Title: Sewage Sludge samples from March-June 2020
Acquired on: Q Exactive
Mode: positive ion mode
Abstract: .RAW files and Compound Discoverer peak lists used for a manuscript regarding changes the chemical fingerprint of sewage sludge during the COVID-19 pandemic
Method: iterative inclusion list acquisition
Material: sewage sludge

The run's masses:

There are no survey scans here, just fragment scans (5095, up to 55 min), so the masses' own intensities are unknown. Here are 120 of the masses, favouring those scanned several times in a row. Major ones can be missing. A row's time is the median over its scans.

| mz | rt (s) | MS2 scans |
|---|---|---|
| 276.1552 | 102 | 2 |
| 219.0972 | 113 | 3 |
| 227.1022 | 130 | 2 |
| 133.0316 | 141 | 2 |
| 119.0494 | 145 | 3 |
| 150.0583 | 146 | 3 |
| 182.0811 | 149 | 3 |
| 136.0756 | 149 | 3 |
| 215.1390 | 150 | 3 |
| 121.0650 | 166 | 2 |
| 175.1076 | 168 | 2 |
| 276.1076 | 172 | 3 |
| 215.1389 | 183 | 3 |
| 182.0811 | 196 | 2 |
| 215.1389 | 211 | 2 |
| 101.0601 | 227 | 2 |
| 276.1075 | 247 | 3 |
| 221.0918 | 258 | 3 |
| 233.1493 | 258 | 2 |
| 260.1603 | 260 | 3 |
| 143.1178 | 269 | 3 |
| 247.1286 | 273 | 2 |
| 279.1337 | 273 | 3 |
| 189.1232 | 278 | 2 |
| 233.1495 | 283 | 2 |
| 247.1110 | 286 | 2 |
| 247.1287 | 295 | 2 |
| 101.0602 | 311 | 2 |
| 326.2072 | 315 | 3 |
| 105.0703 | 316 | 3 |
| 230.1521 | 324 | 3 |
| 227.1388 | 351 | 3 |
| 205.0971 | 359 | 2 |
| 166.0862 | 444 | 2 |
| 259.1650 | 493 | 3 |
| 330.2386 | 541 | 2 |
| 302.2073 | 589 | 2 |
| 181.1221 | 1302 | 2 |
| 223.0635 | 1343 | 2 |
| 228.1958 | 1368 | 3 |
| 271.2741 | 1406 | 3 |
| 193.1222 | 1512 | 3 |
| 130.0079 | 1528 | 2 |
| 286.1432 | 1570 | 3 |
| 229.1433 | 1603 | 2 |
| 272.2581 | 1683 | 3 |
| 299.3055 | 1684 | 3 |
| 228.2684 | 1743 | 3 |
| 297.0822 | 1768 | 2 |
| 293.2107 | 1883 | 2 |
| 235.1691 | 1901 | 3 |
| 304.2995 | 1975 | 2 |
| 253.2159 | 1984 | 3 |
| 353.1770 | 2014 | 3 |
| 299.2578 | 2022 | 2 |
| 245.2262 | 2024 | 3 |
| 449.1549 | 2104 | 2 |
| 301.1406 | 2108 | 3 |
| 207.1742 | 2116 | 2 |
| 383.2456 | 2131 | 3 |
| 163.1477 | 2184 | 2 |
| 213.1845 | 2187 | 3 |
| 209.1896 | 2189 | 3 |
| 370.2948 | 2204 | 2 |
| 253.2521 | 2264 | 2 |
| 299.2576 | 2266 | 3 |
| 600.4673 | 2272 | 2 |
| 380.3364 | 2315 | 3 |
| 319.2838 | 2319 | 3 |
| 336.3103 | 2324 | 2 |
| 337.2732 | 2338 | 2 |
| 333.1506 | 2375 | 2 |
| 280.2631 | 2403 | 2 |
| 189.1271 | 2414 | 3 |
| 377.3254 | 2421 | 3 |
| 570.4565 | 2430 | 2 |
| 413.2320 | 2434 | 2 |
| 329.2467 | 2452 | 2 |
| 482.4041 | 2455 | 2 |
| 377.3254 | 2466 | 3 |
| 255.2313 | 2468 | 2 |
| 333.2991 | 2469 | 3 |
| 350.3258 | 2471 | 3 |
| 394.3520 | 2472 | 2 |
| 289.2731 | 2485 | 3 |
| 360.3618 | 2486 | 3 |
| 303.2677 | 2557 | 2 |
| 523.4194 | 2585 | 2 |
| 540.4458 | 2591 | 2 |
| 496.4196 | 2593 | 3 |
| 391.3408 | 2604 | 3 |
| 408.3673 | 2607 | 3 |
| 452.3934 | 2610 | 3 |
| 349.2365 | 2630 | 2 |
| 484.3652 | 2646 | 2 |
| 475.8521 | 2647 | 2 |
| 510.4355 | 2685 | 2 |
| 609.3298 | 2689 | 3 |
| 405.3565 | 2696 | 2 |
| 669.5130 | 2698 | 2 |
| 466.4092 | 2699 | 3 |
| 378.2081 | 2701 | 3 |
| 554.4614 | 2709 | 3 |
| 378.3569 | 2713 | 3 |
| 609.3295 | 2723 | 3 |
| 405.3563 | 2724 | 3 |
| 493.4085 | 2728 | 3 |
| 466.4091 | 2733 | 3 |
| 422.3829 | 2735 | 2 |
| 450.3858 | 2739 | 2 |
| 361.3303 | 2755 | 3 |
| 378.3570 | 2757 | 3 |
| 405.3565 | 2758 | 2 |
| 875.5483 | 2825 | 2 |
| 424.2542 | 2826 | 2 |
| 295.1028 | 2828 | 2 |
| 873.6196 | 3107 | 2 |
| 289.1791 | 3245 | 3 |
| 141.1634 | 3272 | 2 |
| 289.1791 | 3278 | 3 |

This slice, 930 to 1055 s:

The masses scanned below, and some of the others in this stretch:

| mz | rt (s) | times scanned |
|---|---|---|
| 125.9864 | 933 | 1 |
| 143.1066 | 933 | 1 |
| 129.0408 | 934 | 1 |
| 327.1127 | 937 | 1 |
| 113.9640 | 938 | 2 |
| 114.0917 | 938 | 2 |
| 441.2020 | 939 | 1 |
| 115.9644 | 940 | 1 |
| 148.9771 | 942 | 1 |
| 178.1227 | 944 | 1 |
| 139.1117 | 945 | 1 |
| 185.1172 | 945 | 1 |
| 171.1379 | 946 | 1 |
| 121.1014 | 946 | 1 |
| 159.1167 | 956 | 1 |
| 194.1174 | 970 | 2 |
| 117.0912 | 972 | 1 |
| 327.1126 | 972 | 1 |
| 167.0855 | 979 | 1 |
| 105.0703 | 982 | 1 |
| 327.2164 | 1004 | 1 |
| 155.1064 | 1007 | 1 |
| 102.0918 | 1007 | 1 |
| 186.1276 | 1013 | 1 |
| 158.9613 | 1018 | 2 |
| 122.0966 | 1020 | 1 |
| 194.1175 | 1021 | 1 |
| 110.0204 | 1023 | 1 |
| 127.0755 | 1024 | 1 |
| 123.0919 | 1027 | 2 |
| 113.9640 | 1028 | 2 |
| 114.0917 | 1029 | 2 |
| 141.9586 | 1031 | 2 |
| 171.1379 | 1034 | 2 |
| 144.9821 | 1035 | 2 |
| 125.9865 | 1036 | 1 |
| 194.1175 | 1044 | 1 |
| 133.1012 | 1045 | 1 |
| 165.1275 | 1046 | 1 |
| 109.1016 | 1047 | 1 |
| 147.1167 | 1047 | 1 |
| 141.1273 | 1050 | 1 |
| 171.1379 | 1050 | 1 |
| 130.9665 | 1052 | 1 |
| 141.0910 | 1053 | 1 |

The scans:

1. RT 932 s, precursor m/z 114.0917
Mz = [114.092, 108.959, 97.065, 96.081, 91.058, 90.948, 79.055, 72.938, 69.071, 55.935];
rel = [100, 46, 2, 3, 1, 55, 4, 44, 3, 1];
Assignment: Best ion formula, uncertain: C6H12NO+. Much of the strong signal is not assigned to this ion.

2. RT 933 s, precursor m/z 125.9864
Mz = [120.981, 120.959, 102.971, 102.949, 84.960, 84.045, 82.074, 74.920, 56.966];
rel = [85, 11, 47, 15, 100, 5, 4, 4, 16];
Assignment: Likely inorganic or metal-containing ion. (p = 0.80)

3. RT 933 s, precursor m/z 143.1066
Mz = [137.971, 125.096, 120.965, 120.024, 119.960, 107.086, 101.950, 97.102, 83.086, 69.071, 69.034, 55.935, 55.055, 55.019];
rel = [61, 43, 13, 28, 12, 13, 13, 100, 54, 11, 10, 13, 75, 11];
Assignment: Tentatively gamma-Octanolactone, CCCCC1CCC(=O)O1 (C8H14O2, [M+H]+). (p = 0.51). Class: Lactones.
Structure candidates for C8H14O2 [M+H]+, most likely first:
  51% gamma-Octanolactone, CCCCC1CCC(=O)O1
  17% CCCC1CCCC(=O)O1
  32% not listed
Annotated peaks:
  125.096: C8H13O+ (H2O lost)
  107.086: C8H11+ (2 H2O lost)
  97.102: C7H13+ (CH2O2 lost)
  83.086: C6H11+ (C2H4O2 lost)
  69.071: C5H9+ (C3H6O2 lost)
  69.034: C4H5O+ (C4H10O lost)
  55.055: C4H7+ (C4H8O2 lost)
  55.019: C3H3O+ (C5H12O lost)

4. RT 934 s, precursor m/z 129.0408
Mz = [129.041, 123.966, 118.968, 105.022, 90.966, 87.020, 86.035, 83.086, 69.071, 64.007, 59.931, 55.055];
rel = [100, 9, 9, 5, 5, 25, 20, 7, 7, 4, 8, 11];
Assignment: Tentatively Terbuthylazine-TP MT24 (LM1), Nc1nc(O)nc(O)n1 or a related isomer (C3H4N4O2, [M+H]+).

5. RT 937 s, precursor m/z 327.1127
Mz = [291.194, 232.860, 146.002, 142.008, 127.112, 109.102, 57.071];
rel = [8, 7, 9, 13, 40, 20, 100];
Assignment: Low-mass fragments fit 127.112 C8H15O+, 109.102 C8H13+.

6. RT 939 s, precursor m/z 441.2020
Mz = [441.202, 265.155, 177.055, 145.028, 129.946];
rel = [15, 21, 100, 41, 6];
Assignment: C24H28N2O6, seen as [M+H]+; assigned to Diferuloyl putrescine, COc1cc(C=CC(=O)NCCCCNC(=O)C=Cc2ccc(O)c(OC)c2)ccc1O. (p = 0.94).
Structure candidates for C24H28N2O6 [M+H]+, most likely first:
  94% Diferuloyl putrescine, COc1cc(C=CC(=O)NCCCCNC(=O)C=Cc2ccc(O)c(OC)c2)ccc1O
  6% not listed
Annotated peaks:
  441.202: precursor
  265.155: C14H21N2O3+ from *NCCCCNC(=O)C=Cc1ccc(O)c(OC)c1
  177.055: C10H9O3+ feruloyl acylium
  145.028: C9H5O2+

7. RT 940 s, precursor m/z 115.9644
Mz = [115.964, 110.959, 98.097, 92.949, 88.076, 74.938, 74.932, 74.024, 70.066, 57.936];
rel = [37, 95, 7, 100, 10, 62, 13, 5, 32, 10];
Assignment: Likely inorganic or metal-containing ion. (p = 0.80)

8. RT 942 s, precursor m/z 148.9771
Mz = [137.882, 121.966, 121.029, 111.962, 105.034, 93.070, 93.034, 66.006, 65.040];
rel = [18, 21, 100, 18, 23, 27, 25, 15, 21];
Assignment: Mass differences fit HCN to 121.966.

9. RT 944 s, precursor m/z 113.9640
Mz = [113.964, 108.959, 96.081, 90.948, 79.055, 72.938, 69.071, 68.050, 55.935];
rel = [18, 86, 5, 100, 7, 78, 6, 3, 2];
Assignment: Probably not a sample metabolite as such: iron adduct ion, FeC2H4NO+. (p = 0.97)

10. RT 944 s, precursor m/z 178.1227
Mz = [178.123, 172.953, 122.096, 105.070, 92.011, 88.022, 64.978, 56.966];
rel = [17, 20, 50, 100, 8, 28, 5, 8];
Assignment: Tentatively N-Phenethylpropionamide, CCC(=O)NCCc1ccccc1 (C11H15NO, [M+H]+). (p = 0.55).
Structure candidates for C11H15NO [M+H]+, most likely first:
  55% N-Phenethylpropionamide, CCC(=O)NCCc1ccccc1
  45% not listed
Annotated peaks:
  178.123: precursor
  122.096: C8H12N+ (C3H4O lost)
  105.070: C8H9+ (C3H7NO lost)

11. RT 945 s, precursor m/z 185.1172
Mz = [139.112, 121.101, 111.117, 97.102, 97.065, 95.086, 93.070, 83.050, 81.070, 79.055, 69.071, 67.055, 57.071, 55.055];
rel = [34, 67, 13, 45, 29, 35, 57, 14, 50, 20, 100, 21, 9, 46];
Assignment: Ion C10H17O3+, likely [M+H]+ of C10H16O3; structure open. (p = 0.80).
Structure candidates, most likely first:
  18% Sebacic acid, O=C(O)CCCCCCCCC(=O)O as [M+H-H2O]+
  3% oxacycloundecane-2,11-dione, O=C1CCCCCCCCC(=O)O1 as [M+H]+
  79% not listed
Annotated peaks:
  139.112: C9H15O+ (CH2O2 lost)
  121.101: C9H13+ (CH2O2 + H2O lost)
  111.117: C8H15+ (C2H2O3 lost)
  97.102: C7H13+ (C3H4O3 lost)
  97.065: C6H9O+ (C4H8O2 lost)
  95.086: C7H11+ (C3H6O3 lost)
  93.070: C7H9+ (C3H8O3 lost)
  83.050: C5H7O+
  81.070: C6H9+
  79.055: C6H7+
  69.071: C5H9+
  67.055: C5H7+
  57.071: C4H9+
  55.055: C4H7+

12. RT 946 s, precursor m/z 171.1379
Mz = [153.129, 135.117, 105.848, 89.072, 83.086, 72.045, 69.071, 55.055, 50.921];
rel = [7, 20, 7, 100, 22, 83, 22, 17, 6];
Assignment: Ion C10H19O2+, likely [M+H]+ of C10H18O2; structure open.

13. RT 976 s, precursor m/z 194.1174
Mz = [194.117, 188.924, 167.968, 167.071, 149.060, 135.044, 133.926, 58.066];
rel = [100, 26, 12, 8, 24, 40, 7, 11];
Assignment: Composition C11H16NO2+; not identified further. (p = 0.99).
Structure candidates for C11H15NO2 [M+H]+, most likely first:
  42% 3,4-Methylenedioxy-N-methylamphetamine (MDMA), CNC(C)Cc1ccc2c(c1)OCO2
  7% 1,3-Benzodioxolylbutanamine, CCC(N)Cc1ccc2c(c1)OCO2
  6% Lobivine, CN(C)CCc1ccc2c(c1)OCO2
  4% 3,4-Methylenedioxyphentermine, CC(C)(N)Cc1ccc2c(c1)OCO2
  41% not listed
Annotated peaks:
  194.117: precursor
  149.060: C9H9O2+ (C2H7N lost)
  135.044: C8H7O2+ (C3H9N lost)
  58.066: C3H8N+

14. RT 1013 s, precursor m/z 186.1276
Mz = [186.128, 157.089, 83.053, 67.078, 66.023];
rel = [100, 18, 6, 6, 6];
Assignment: Ion C13H16N+, likely [M+H]+ of C13H15N; structure open. (p = 0.93).
Annotated peaks:
  186.128: precursor
  157.089: C11H11N+•

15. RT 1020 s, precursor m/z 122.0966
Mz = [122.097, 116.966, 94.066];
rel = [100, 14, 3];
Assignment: Likely inorganic or metal-containing ion. This scan alone may not settle the call. (p = 0.75)

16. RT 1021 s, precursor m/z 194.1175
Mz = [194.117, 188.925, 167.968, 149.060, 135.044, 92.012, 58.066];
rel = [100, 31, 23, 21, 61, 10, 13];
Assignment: Composition C11H16NO2+; not identified further. (p = 0.99).
Structure candidates for C11H15NO2 [M+H]+, most likely first:
  42% 3,4-Methylenedioxy-N-methylamphetamine (MDMA), CNC(C)Cc1ccc2c(c1)OCO2
  7% 1,3-Benzodioxolylbutanamine, CCC(N)Cc1ccc2c(c1)OCO2
  6% Lobivine, CN(C)CCc1ccc2c(c1)OCO2
  4% 3,4-Methylenedioxyphentermine, CC(C)(N)Cc1ccc2c(c1)OCO2
  41% not listed
Annotated peaks:
  194.117: precursor
  149.060: C9H9O2+ (C2H7N lost)
  135.044: C8H7O2+ (C3H9N lost)
  58.066: C3H8N+

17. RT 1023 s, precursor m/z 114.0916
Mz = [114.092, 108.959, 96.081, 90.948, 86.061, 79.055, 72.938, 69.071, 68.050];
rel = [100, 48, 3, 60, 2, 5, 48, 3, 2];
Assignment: Best ion formula, uncertain: C6H12NO+. Much of the strong signal is not assigned to this ion.

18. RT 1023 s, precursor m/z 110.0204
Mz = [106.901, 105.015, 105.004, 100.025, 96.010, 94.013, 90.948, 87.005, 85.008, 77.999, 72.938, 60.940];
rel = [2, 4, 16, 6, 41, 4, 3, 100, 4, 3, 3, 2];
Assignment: Likely inorganic or metal-containing ion. (p = 0.92)

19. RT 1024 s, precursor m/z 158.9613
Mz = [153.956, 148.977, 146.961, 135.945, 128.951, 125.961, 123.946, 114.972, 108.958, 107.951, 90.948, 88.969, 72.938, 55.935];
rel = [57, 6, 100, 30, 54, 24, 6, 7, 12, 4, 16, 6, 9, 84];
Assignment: Likely salt cluster ion. (p = 0.80)

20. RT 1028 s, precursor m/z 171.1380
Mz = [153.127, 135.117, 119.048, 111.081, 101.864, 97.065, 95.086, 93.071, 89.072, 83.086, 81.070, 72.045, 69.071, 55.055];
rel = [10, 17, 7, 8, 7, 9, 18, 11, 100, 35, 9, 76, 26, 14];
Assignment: Ion C10H19O2+, likely [M+H]+ of C10H18O2; structure open.

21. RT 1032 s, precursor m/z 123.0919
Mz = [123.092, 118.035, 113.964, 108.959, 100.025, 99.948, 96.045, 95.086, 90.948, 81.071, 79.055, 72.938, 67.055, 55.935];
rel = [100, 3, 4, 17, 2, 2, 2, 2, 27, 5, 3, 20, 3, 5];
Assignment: Best ion formula, uncertain: C7H11N2+. The call may need more than this one scan.

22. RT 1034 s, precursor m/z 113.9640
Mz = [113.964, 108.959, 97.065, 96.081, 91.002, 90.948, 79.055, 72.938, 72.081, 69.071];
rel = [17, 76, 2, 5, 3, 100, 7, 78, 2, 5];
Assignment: Probably not a sample metabolite as such: iron adduct ion, FeC2H4NO+. (p = 0.97)

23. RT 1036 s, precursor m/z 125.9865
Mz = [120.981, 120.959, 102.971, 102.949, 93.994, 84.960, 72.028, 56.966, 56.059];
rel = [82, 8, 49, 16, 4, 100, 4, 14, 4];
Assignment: Likely inorganic or metal-containing ion. (p = 0.80)

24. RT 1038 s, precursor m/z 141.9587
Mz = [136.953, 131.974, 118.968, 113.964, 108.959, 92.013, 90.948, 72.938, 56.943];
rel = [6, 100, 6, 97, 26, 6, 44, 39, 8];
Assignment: Likely inorganic or metal-containing ion. (p = 0.80)

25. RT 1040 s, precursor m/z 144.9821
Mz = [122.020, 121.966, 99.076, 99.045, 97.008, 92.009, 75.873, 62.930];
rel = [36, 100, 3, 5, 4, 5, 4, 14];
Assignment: Likely inorganic or metal-containing ion. (p = 0.80)

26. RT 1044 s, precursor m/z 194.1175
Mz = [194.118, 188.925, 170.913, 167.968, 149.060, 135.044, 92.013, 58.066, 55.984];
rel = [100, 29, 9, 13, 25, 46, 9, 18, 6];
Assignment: Tentatively (4-carboxyphenyl)methyl-trimethylazanium, C[N+](C)(C)Cc1ccc(C(=O)O)cc1 (C11H16NO2, [M]+). (p = 0.64).
Structure candidates for C11H16NO2 [M]+, most likely first:
  64% (4-carboxyphenyl)methyl-trimethylazanium, C[N+](C)(C)Cc1ccc(C(=O)O)cc1
  3% (3-carboxyphenyl)methyl-trimethylazanium, C[N+](C)(C)Cc1cccc(C(=O)O)c1
  33% not listed
Annotated peaks:
  194.118: precursor
  149.060: C9H9O2+ (C2H7N lost)
  135.044: C8H7O2+ (C3H9N lost)
  58.066: C3H8N+

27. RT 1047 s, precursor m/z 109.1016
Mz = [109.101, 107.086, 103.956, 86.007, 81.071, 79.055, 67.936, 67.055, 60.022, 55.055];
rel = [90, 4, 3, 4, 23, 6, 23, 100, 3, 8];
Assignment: Composition C8H13+; not identified further. (p = 1.00).
Annotated peaks:
  109.101: precursor
  81.071: C6H9+ (C2H4 lost)
  79.055: C6H7+ (C2H6 lost)
  67.055: C5H7+ (C3H6 lost)
  55.055: C4H7+ (C4H6 lost)

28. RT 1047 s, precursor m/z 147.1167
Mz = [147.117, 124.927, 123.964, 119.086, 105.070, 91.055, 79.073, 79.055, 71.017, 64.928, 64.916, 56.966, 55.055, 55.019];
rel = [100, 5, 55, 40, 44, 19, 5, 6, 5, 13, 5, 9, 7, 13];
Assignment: Composition C11H15+; not identified further. (p = 0.98).
Structure candidates for C11H16O [M+H-H2O]+, most likely first:
  18% p-tert-Butylbenzyl alcohol, CC(C)(C)c1ccc(CO)cc1
  5% 2-tert-butyl-4-methylidenecyclohexa-2,5-dien-1-ol, C=C1C=CC(O)C(C(C)(C)C)=C1
  77% not listed
Annotated peaks:
  147.117: precursor
  119.086: C9H11+ (C2H4 lost)
  105.070: C8H9+ (C3H6 lost)
  91.055: C7H7+ (C4H8 lost)
  79.055: C6H7+ (C5H8 lost)
  55.055: C4H7+ (C7H8 lost)

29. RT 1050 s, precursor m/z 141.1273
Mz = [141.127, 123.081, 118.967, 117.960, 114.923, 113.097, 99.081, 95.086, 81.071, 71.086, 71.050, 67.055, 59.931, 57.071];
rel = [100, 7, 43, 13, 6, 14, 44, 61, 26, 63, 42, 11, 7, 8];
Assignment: Ion C9H17O+, likely [M+H]+ of C9H16O; structure open. (p = 0.72).
Structure candidates for C9H16O [M+H]+, most likely first:
  10% 1-Nonen-4-one, C=CCC(=O)CCCCC
  90% not listed
Annotated peaks:
  141.127: precursor
  113.097: C7H13O+ (C2H4 lost)
  99.081: C6H11O+ (C3H6 lost)
  95.086: C7H11+ (C2H6O lost)
  81.071: C6H9+ (C3H8O lost)
  71.086: C5H11+ (C4H6O lost)
  71.050: C4H7O+ (C5H10 lost)
  67.055: C5H7+ (C4H10O lost)
  57.071: C4H9+ (C5H8O lost)

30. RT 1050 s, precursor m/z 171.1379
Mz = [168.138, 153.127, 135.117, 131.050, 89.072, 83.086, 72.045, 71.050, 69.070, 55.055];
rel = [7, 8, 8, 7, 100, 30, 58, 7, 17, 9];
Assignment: Ion C10H19O2+, likely [M+H]+ of C10H18O2; structure open.

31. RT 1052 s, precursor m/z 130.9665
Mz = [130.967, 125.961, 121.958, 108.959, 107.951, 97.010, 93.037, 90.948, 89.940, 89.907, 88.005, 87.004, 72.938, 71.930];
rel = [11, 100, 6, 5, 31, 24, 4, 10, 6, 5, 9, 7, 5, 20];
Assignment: Likely inorganic or metal-containing ion. (p = 0.80)

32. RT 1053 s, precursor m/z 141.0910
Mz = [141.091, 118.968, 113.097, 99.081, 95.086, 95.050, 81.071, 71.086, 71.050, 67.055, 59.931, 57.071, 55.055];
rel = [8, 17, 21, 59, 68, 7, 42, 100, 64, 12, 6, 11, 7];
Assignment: Composition C8H13O2+; not identified further. (p = 1.00).
Annotated peaks:
  141.091: precursor
  113.097: C7H13O+ (CO lost)
  99.081: C6H11O+ (C2H2O lost)
  95.086: C7H11+ (CH2O2 lost)
  95.050: C6H7O+ (C2H6O lost)
  81.071: C6H9+ (C2H4O2 lost)
  71.086: C5H11+ (C3H2O2 lost)
  71.050: C4H7O+ (C4H6O lost)
  67.055: C5H7+ (C3H6O2 lost)
  57.071: C4H9+ (C4H4O2 lost)
  55.055: C4H7+ (C4H6O2 lost)

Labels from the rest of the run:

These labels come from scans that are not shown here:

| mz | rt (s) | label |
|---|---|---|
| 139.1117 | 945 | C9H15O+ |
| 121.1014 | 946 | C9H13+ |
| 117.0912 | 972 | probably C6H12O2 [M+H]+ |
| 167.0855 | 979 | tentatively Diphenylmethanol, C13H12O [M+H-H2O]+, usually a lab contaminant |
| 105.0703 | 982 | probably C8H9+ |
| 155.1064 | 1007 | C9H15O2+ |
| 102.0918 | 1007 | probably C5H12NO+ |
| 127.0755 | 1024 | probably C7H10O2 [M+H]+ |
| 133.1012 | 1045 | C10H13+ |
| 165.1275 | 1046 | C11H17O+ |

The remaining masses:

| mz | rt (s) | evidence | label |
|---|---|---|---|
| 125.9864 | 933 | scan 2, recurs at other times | probably an inorganic or metal-containing ion (perhaps background, or a peak's tail) |
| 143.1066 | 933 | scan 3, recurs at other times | tentatively gamma-Octanolactone, C8H14O2 [M+H]+ (perhaps background, or a peak's tail) |
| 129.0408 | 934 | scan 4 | tentatively Terbuthylazine-TP MT24 (LM1) or an isomer, C3H4N4O2 [M+H]+ |
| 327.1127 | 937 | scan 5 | not assigned |
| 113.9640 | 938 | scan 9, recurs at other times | probably an iron adduct ion (perhaps background, or a peak's tail) |
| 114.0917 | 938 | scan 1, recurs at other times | tentatively C6H12NO+ (the spectrum may be mixed) (perhaps background, or a peak's tail) |
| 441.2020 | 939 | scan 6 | Diferuloyl putrescine, C24H28N2O6 [M+H]+ |
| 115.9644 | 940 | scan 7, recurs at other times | probably an inorganic or metal-containing ion (perhaps background, or a peak's tail) |
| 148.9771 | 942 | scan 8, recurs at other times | not assigned (perhaps background, or a peak's tail) |
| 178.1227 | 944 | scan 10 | tentatively N-Phenethylpropionamide, C11H15NO [M+H]+ |
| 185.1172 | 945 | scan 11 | probably C10H16O3 [M+H]+ |
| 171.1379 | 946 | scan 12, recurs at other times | probably C10H18O2 [M+H]+ (perhaps background, or a peak's tail) |
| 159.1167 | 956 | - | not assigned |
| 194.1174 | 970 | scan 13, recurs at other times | C11H16NO2+ (perhaps background, or a peak's tail) |
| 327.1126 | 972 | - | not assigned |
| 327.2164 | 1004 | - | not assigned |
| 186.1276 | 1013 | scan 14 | probably C13H15N [M+H]+ |
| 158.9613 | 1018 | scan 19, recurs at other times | probably a salt cluster ion (perhaps background, or a peak's tail) |
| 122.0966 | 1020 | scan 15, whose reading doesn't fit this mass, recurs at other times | not assigned (perhaps background, or a peak's tail) |
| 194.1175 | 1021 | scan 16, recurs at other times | C11H16NO2+ (perhaps background, or a peak's tail) |
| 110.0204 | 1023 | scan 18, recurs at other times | probably an inorganic or metal-containing ion (perhaps background, or a peak's tail) |
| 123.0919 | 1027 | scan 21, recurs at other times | tentatively C7H11N2+ (perhaps background, or a peak's tail) |
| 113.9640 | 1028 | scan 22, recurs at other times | probably an iron adduct ion (perhaps background, or a peak's tail) |
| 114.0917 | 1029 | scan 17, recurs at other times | tentatively C6H12NO+ (the spectrum may be mixed) (perhaps background, or a peak's tail) |
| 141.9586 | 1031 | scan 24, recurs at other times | probably an inorganic or metal-containing ion (perhaps background, or a peak's tail) |
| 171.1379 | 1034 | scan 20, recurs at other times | probably C10H18O2 [M+H]+ (perhaps background, or a peak's tail) |
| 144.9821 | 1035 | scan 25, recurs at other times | probably an inorganic or metal-containing ion (perhaps background, or a peak's tail) |
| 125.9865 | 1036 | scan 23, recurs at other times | probably an inorganic or metal-containing ion (perhaps background, or a peak's tail) |
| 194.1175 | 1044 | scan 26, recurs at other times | tentatively (4-carboxyphenyl)methyl-trimethylazanium, C11H16NO2 [M]+, usually a lab contaminant (perhaps background, or a peak's tail) |
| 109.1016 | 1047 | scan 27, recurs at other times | C8H13+ (perhaps background, or a peak's tail) |
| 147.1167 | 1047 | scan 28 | C11H15+ |
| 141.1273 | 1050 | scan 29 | probably C9H16O [M+H]+ |
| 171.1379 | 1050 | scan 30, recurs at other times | probably C10H18O2 [M+H]+ (perhaps background, or a peak's tail) |
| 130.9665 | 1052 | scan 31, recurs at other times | probably an inorganic or metal-containing ion (perhaps background, or a peak's tail) |
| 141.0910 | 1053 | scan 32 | C8H13O2+ |